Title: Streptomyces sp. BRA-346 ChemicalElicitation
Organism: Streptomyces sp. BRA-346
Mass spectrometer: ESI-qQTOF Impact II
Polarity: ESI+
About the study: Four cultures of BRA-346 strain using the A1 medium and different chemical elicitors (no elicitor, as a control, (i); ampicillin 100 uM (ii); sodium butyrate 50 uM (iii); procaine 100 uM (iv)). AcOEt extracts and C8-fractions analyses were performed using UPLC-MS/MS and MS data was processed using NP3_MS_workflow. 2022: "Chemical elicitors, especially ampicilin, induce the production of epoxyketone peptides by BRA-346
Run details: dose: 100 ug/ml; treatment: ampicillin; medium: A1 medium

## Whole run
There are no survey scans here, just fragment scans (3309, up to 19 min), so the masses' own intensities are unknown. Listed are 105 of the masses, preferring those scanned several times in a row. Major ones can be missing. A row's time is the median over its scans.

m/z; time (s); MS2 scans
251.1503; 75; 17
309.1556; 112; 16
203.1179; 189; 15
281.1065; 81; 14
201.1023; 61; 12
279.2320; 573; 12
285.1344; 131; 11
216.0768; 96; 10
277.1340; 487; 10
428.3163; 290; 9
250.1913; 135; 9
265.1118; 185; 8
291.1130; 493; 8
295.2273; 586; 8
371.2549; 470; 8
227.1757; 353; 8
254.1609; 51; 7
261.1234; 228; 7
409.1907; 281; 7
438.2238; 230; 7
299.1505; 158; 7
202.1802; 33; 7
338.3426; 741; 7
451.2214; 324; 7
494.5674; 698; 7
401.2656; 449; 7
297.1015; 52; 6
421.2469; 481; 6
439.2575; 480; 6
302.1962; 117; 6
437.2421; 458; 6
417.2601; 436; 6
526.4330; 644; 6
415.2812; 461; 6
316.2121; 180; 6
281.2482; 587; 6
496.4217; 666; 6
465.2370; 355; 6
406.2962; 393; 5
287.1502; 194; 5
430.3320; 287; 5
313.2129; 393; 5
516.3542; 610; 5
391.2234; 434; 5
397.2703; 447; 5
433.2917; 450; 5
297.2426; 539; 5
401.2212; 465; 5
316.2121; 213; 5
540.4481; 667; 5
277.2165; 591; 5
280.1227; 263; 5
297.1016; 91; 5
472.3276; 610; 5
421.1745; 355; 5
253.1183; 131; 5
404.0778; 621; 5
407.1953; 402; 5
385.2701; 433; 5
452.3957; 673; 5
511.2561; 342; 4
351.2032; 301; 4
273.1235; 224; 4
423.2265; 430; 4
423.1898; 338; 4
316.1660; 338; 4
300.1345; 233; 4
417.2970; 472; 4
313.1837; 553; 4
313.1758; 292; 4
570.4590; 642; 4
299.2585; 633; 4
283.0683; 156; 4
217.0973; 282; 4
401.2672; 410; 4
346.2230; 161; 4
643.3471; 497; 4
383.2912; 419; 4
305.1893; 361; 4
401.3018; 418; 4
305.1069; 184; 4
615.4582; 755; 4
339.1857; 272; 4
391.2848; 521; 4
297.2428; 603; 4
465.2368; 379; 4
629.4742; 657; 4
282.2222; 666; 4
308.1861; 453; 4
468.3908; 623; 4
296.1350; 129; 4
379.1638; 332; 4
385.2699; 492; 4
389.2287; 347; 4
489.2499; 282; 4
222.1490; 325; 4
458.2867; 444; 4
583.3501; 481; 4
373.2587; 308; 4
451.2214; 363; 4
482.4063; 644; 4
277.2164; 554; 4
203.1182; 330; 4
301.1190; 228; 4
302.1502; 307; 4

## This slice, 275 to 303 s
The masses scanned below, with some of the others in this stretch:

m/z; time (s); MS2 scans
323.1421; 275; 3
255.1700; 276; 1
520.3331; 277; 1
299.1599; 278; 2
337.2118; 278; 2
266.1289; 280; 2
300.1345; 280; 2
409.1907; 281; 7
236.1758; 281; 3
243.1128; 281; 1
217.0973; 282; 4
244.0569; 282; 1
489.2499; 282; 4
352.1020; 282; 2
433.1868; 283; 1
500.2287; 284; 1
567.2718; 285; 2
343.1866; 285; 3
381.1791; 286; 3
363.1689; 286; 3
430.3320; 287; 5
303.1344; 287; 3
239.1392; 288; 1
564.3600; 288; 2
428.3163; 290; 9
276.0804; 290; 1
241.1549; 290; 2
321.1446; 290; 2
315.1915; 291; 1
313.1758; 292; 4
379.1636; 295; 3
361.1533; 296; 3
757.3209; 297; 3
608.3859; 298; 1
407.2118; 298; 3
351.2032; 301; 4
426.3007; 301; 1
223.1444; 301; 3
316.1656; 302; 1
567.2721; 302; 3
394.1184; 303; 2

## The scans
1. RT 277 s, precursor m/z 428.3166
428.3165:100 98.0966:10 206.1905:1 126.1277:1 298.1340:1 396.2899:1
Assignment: C27H42NO3+; most likely C27H41NO3 as [M+H]+. No structure assigned.
Peak formulas, by exact mass: 428.3165 precursor | 396.2899 C26H38NO2+ (CH4O lost) | 206.1905 C14H24N+ | 126.1277 C8H16N+ | 98.0966 C6H12N+
Structure candidates for C27H41NO3 [M+H]+, most likely first: 12% Peimisine, CC1=C2CC3C(CC(=O)C4CC(O)CCC43C)C2CCC12OC1CC(C)CNC1C2C | 5% CC1CCC2C(C)C3CCC4(O)C(CC5C4CC(=O)C4CC(=O)CCC45C)C3CN2C1 | 83% something else

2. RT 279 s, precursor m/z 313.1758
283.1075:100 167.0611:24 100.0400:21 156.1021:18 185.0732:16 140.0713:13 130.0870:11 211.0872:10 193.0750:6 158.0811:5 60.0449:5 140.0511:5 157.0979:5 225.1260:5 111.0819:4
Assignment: Best ion formula, uncertain: C15H25N2O5+. A better scan would help confirm this. Much of the strong signal is not assigned to this ion.

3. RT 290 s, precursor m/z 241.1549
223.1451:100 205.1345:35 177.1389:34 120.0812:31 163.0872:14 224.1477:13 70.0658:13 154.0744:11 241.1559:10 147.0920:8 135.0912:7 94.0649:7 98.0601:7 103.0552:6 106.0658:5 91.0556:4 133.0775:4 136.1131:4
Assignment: C12H21N2O3+; most likely C12H20N2O3 as [M+H]+. No structure assigned.
Peak formulas, by exact mass: 241.1559 precursor | 223.1451 C12H19N2O2+ (H2O lost) | 205.1345 C12H17N2O+ (2 H2O lost) | 177.1389 C11H17N2+ (CH2O2 + H2O lost) | 163.0872 C9H11N2O+ | 154.0744 C7H10N2O2+• | 147.0920 C9H11N2+ | 136.1131 C9H14N+ (C3H7NO3 lost) | 120.0812 C8H10N+ (C4H11NO3 lost) | 106.0658 C7H8N+ (C5H13NO3 lost) | 103.0552 C8H7+ | 98.0601 C5H8NO+ (C7H13NO2 lost) | 94.0649 C6H8N+ (C6H13NO3 lost) | 91.0556 C7H7+ (C5H14N2O3 lost) | 70.0658 C4H8N+ (C8H13NO3 lost)

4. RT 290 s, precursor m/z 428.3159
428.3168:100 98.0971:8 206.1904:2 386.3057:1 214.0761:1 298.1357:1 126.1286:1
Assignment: C27H42NO3+; most likely C27H41NO3 as [M+H]+. No structure assigned.
Peak formulas, by exact mass: 428.3168 precursor | 386.3057 C25H40NO2+ (C2H2O lost) | 206.1904 C14H24N+ | 126.1286 C8H16N+ | 98.0971 C6H12N+
Structure candidates for C27H41NO3 [M+H]+, most likely first: 12% Peimisine, CC1=C2CC3C(CC(=O)C4CC(O)CCC43C)C2CCC12OC1CC(C)CNC1C2C | 5% CC1CCC2C(C)C3CCC4(O)C(CC5C4CC(=O)C4CC(=O)CCC45C)C3CN2C1 | 83% something else

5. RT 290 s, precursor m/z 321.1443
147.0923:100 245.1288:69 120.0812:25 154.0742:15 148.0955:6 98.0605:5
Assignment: Ranked ion formulas (unconfirmed): C16H21N2O5+ 0.75. The first would be C16H20N2O5 as [M+H]+. If C16H21N2O5+: fragments: 245.1288 C14H17N2O2+, 147.0923 C9H11N2+, 120.0812 C8H10N+, 98.0605 C5H8NO+.

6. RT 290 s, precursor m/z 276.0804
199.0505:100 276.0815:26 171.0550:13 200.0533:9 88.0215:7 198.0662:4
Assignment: Ion C13H14N3O2S+; neutral C13H13N3O2S, RDBE 9; structure open.
Peak formulas, by exact mass: 276.0815 precursor | 199.0505 C11H7N2O2+ (C2H7NS lost) | 198.0662 C11H8N3O+ (C2H6OS lost) | 88.0215 C3H6NS+ (C10H8N2O2 lost)

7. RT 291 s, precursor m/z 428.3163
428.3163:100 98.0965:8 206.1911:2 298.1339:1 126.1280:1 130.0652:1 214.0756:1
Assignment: C27H42NO3+; most likely C27H41NO3 as [M+H]+. No structure assigned.
Peak formulas, by exact mass: 428.3163 precursor | 206.1911 C14H24N+ | 130.0652 C9H8N+ | 126.1280 C8H16N+ | 98.0965 C6H12N+
Structure candidates for C27H41NO3 [M+H]+, most likely first: 12% Peimisine, CC1=C2CC3C(CC(=O)C4CC(O)CCC43C)C2CCC12OC1CC(C)CNC1C2C | 5% CC1CCC2C(C)C3CCC4(O)C(CC5C4CC(=O)C4CC(=O)CCC45C)C3CN2C1 | 83% something else

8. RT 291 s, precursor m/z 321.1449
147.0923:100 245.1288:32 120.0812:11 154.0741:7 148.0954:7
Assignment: Best ion formula, uncertain: C16H21N2O5+. This ion alone may not settle the call.
Peak formulas, by exact mass: 245.1288 C14H17N2O2+ (C2H4O3 lost) | 147.0923 C9H11N2+ (C7H10O5 lost) | 120.0812 C8H10N+

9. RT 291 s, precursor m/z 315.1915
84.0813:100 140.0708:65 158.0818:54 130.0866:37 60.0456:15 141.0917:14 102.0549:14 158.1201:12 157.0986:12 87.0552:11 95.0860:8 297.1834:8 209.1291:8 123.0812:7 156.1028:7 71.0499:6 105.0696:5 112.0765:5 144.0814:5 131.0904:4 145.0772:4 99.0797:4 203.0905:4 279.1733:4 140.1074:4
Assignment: C15H27N2O5+; most likely C15H26N2O5 as [M+H]+. No structure assigned.
Peak formulas, by exact mass: 297.1834 C15H25N2O4+ (H2O lost) | 209.1291 C11H17N2O2+ (C4H10O3 lost) | 158.0818 C7H12NO3+ (C8H15NO2 lost) | 157.0986 C7H13N2O2+ (C8H14O3 lost) | 156.1028 C8H14NO2+ (C7H13NO3 lost) | 145.0772 C9H9N2+ | 144.0814 C10H10N+ | 141.0917 C8H13O2+ (C7H14N2O3 lost) | 140.1074 C8H14NO+ (C7H13NO4 lost) | 140.0708 C7H10NO2+ (C8H17NO3 lost) | 130.0866 C6H12NO2+ (C9H15NO3 lost) | 123.0812 C8H11O+ (C7H16N2O4 lost) | 112.0765 C6H10NO+ | 105.0696 C8H9+ | 102.0549 C4H8NO2+ | 95.0860 C7H11+ | 87.0552 C3H7N2O+ | 84.0813 C5H10N+ | 71.0499 C4H7O+ | 60.0456 C2H6NO+

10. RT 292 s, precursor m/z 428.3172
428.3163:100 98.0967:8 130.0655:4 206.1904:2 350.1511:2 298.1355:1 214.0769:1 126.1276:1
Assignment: C27H42NO3+; most likely C27H41NO3 as [M+H]+. No structure assigned.
Peak formulas, by exact mass: 428.3163 precursor | 206.1904 C14H24N+ | 130.0655 C9H8N+ | 126.1276 C8H16N+ | 98.0967 C6H12N+
Structure candidates for C27H41NO3 [M+H]+, most likely first: 13% Peimisine, CC1=C2CC3C(CC(=O)C4CC(O)CCC43C)C2CCC12OC1CC(C)CNC1C2C | 7% CC1CCC2C(C)C3CCC4(O)C(CC5C4CC(=O)C4CC(=O)CCC45C)C3CN2C1 | 5% CC1CCC2C(C)C3C(CC4C5CC=C6CC(O)CC(=O)C6(C)C5CC(O)C43C)N2C1 | 4% CC1CCC2C(C)C3CC(O)C4C(=C3CN2C1)CC1C4CC(=O)C2CC(O)CCC21C (in silico) | 71% something else

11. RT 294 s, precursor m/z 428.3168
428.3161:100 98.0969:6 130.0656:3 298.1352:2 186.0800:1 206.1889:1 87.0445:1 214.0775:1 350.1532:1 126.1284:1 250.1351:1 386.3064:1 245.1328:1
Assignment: C27H42NO3+; most likely C27H41NO3 as [M+H]+. No structure assigned.
Peak formulas, by exact mass: 428.3161 precursor | 386.3064 C25H40NO2+ (C2H2O lost) | 130.0656 C9H8N+ | 126.1284 C8H16N+ | 98.0969 C6H12N+ | 87.0445 C4H7O2+
Structure candidates for C27H41NO3 [M+H]+, most likely first: 13% Peimisine, CC1=C2CC3C(CC(=O)C4CC(O)CCC43C)C2CCC12OC1CC(C)CNC1C2C | 7% CC1CCC2C(C)C3CCC4(O)C(CC5C4CC(=O)C4CC(=O)CCC45C)C3CN2C1 | 5% CC1CCC2C(C)C3C(CC4C5CC=C6CC(O)CC(=O)C6(C)C5CC(O)C43C)N2C1 | 4% CC1CCC2C(C)C3CC(O)C4C(=C3CN2C1)CC1C4CC(=O)C2CC(O)CCC21C (in silico) | 71% something else

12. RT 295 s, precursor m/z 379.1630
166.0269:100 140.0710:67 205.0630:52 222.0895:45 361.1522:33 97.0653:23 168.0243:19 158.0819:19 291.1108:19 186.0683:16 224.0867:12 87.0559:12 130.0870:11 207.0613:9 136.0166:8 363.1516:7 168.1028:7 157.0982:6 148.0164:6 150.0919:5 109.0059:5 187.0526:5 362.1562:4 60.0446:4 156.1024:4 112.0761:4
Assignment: Best ion formula, uncertain: C20H24N2NaO4+. This ion alone may not settle the call.
Peak formulas, by exact mass: 361.1522 C20H22N2NaO3+ (H2O lost) | 291.1108 C16H16N2NaO2+ (C4H8O2 lost) | 222.0895 C13H13NNaO+ (C7H11NO3 lost) | 205.0630 C13H10NaO+ (C7H14N2O3 lost) | 186.0683 C12H10O2+• | 168.1028 C9H14NO2+ | 166.0269 C9H5NNaO+ | 158.0819 C7H12NO3+ | 157.0982 C7H13N2O2+ | 156.1024 C8H14NO2+ | 150.0919 C9H12NO+ | 140.0710 C7H10NO2+ | 130.0870 C6H12NO2+ | 112.0761 C6H10NO+ | 97.0653 C6H9O+ | 87.0559 C3H7N2O+ | 60.0446 C2H6NO+

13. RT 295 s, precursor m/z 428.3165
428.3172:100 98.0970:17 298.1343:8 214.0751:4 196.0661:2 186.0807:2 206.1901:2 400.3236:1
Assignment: C27H42NO3+; most likely C27H41NO3 as [M+H]+. No structure assigned.
Peak formulas, by exact mass: 428.3172 precursor | 400.3236 C26H42NO2+ (CO lost) | 206.1901 C14H24N+ | 98.0970 C6H12N+
Structure candidates for C27H41NO3 [M+H]+, most likely first: 7% Peimisine, CC1=C2CC3C(CC(=O)C4CC(O)CCC43C)C2CCC12OC1CC(C)CNC1C2C | 6% CC1CCC2C(C)C3CCC4(O)C(CC5C4CC(=O)C4CC(=O)CCC45C)C3CN2C1 | 87% something else

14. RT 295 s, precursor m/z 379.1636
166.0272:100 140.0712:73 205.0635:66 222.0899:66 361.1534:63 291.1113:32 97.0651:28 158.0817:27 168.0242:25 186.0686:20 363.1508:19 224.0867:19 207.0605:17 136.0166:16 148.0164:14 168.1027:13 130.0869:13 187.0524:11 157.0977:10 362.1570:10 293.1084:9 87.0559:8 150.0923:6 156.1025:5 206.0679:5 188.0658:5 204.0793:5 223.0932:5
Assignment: Best ion formula, uncertain: C20H24N2NaO4+. This ion alone may not settle the call.
Peak formulas, by exact mass: 361.1534 C20H22N2NaO3+ (H2O lost) | 291.1113 C16H16N2NaO2+ (C4H8O2 lost) | 222.0899 C13H13NNaO+ (C7H11NO3 lost) | 205.0635 C13H10NaO+ (C7H14N2O3 lost) | 204.0793 C13H11NNa+ (C7H13NO4 lost) | 186.0686 C12H10O2+• | 168.1027 C9H14NO2+ | 166.0272 C9H5NNaO+ | 158.0817 C7H12NO3+ | 157.0977 C7H13N2O2+ | 156.1025 C8H14NO2+ | 150.0923 C9H12NO+ | 140.0712 C7H10NO2+ | 130.0869 C6H12NO2+ | 97.0651 C6H9O+ | 87.0559 C3H7N2O+

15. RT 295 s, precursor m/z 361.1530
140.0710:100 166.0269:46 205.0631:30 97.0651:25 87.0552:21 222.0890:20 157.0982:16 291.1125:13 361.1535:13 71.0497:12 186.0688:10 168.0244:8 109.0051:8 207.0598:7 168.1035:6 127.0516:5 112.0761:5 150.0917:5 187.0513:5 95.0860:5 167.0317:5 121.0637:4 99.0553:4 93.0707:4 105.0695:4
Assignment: Ranked ion formulas (unconfirmed): C15H26N2O6P+ 0.37. Low-mass fragments fit 168.1035 C9H14NO2+, 87.0552 C3H7N2O+, 71.0497 C4H7O+.

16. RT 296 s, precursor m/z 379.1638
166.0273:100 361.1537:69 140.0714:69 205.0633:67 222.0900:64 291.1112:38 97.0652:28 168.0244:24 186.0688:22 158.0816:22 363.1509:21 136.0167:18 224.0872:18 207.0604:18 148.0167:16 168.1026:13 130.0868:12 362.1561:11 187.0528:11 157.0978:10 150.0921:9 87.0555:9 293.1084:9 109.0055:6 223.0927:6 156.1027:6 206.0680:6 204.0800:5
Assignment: Best ion formula, uncertain: C20H24N2NaO4+. This ion alone may not settle the call.
Peak formulas, by exact mass: 361.1537 C20H22N2NaO3+ (H2O lost) | 291.1112 C16H16N2NaO2+ (C4H8O2 lost) | 222.0900 C13H13NNaO+ (C7H11NO3 lost) | 205.0633 C13H10NaO+ (C7H14N2O3 lost) | 204.0800 C13H11NNa+ (C7H13NO4 lost) | 186.0688 C12H10O2+• | 168.1026 C9H14NO2+ | 166.0273 C9H5NNaO+ | 158.0816 C7H12NO3+ | 157.0978 C7H13N2O2+ | 156.1027 C8H14NO2+ | 150.0921 C9H12NO+ | 140.0714 C7H10NO2+ | 130.0868 C6H12NO2+ | 97.0652 C6H9O+ | 87.0555 C3H7N2O+

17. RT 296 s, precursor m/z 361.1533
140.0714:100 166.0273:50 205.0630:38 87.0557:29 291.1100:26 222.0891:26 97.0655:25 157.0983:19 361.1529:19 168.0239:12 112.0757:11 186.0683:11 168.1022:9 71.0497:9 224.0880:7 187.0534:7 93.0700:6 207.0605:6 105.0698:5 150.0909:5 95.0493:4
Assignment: Ranked ion formulas (unconfirmed): C15H26N2O6P+ 0.28. Low-mass fragments fit 140.0714 C7H10NO2+, 105.0698 C8H9+, 97.0655 C6H9O+, 93.0700 C7H9+, 87.0557 C3H7N2O+, 71.0497 C4H7O+.

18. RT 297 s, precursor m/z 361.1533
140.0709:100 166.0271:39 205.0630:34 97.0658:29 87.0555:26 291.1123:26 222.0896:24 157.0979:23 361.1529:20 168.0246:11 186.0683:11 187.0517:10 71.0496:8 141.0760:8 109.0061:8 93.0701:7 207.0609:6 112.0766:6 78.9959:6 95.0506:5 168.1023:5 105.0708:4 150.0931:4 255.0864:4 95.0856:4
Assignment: Ranked ion formulas (unconfirmed): C15H26N2O6P+ 0.25. Low-mass fragments fit 157.0979 C7H13N2O2+, 112.0766 C6H10NO+, 97.0658 C6H9O+, 93.0701 C7H9+, 87.0555 C3H7N2O+, 71.0496 C4H7O+.

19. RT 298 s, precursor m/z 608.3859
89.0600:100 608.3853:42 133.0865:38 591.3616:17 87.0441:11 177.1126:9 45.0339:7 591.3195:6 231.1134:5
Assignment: [M+NH4]+ of C26H54O14. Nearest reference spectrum HO-PEG13-OH, OCCOCCOCCOCCOCCOCCOCCOCCOCCOCCOCCOCCOCCO; the fit is partial, so an isomer is as likely.
Peak formulas, by exact mass: 608.3853 precursor | 177.1126 C8H17O4+ | 133.0865 C6H13O3+ | 89.0600 C4H9O2+ | 87.0441 C4H7O2+

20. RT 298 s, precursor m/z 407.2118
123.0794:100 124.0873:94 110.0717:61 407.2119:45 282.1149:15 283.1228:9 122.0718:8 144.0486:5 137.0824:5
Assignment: Ranked ion formulas (unconfirmed): C20H31N4O3S+ 0.12. Low-mass fragments fit 124.0873 C6H10N3+, 110.0717 C5H8N3+. Commonly read as 110.0717 (histidine immonium), though other structures fit.

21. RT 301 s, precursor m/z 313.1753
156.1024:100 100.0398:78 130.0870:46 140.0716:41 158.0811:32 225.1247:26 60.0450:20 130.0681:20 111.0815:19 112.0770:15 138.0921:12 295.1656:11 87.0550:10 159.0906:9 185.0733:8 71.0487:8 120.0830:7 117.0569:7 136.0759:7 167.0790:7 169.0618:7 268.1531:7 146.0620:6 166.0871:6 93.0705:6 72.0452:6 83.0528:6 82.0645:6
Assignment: The ion is C15H25N2O5+.
Peak formulas, by exact mass: 295.1656 C15H23N2O4+ (H2O lost) | 225.1247 C11H17N2O3+ (C4H8O2 lost) | 169.0618 C7H9N2O3+ (C8H16O2 lost) | 166.0871 C9H12NO2+ (C6H13NO3 lost) | 158.0811 C7H12NO3+ (C8H13NO2 lost) | 156.1024 C8H14NO2+ (C7H11NO3 lost) | 140.0716 C7H10NO2+ (C8H15NO3 lost) | 138.0921 C8H12NO+ (C7H13NO4 lost) | 136.0759 C8H10NO+ (C7H15NO4 lost) | 130.0870 C6H12NO2+ (C9H13NO3 lost) | 112.0770 C6H10NO+ | 111.0815 C7H11O+ | 100.0398 C4H6NO2+ | 93.0705 C7H9+ | 87.0550 C3H7N2O+ | 82.0645 C5H8N+ | 72.0452 C3H6NO+ | 71.0487 C4H7O+ | 60.0450 C2H6NO+

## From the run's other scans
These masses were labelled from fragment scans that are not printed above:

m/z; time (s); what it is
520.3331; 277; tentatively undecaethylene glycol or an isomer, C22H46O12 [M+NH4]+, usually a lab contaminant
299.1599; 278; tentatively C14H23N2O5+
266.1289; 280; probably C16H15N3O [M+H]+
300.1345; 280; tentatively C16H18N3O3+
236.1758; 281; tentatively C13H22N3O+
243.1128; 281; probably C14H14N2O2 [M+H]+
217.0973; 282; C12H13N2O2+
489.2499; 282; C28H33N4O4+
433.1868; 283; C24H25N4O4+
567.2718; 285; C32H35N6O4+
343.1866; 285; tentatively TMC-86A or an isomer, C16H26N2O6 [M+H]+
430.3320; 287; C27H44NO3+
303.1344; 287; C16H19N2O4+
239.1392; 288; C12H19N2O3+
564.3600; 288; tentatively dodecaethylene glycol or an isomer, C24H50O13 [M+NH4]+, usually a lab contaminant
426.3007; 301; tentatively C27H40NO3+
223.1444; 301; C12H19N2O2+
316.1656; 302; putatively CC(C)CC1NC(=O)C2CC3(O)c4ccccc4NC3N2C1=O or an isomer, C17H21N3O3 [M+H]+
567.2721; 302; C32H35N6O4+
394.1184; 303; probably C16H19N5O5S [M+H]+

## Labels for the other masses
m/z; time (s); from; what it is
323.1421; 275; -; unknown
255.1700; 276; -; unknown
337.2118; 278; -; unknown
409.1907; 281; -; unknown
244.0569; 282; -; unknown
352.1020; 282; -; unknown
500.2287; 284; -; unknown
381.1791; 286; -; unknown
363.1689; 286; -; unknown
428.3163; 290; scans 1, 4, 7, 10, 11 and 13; probably C27H41NO3 [M+H]+
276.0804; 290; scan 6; C13H14N3O2S+
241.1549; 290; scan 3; probably C12H20N2O3 [M+H]+
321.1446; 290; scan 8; tentatively C16H21N2O5+
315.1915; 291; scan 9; probably C15H26N2O5 [M+H]+
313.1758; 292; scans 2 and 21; tentatively C15H25N2O5+ (the spectrum may be mixed)
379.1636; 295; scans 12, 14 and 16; tentatively C20H24N2NaO4+
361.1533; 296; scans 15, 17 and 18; unknown
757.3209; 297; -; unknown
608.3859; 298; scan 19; tentatively HO-PEG13-OH or an isomer, C26H54O14 [M+NH4]+, usually a lab contaminant
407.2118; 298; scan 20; unknown
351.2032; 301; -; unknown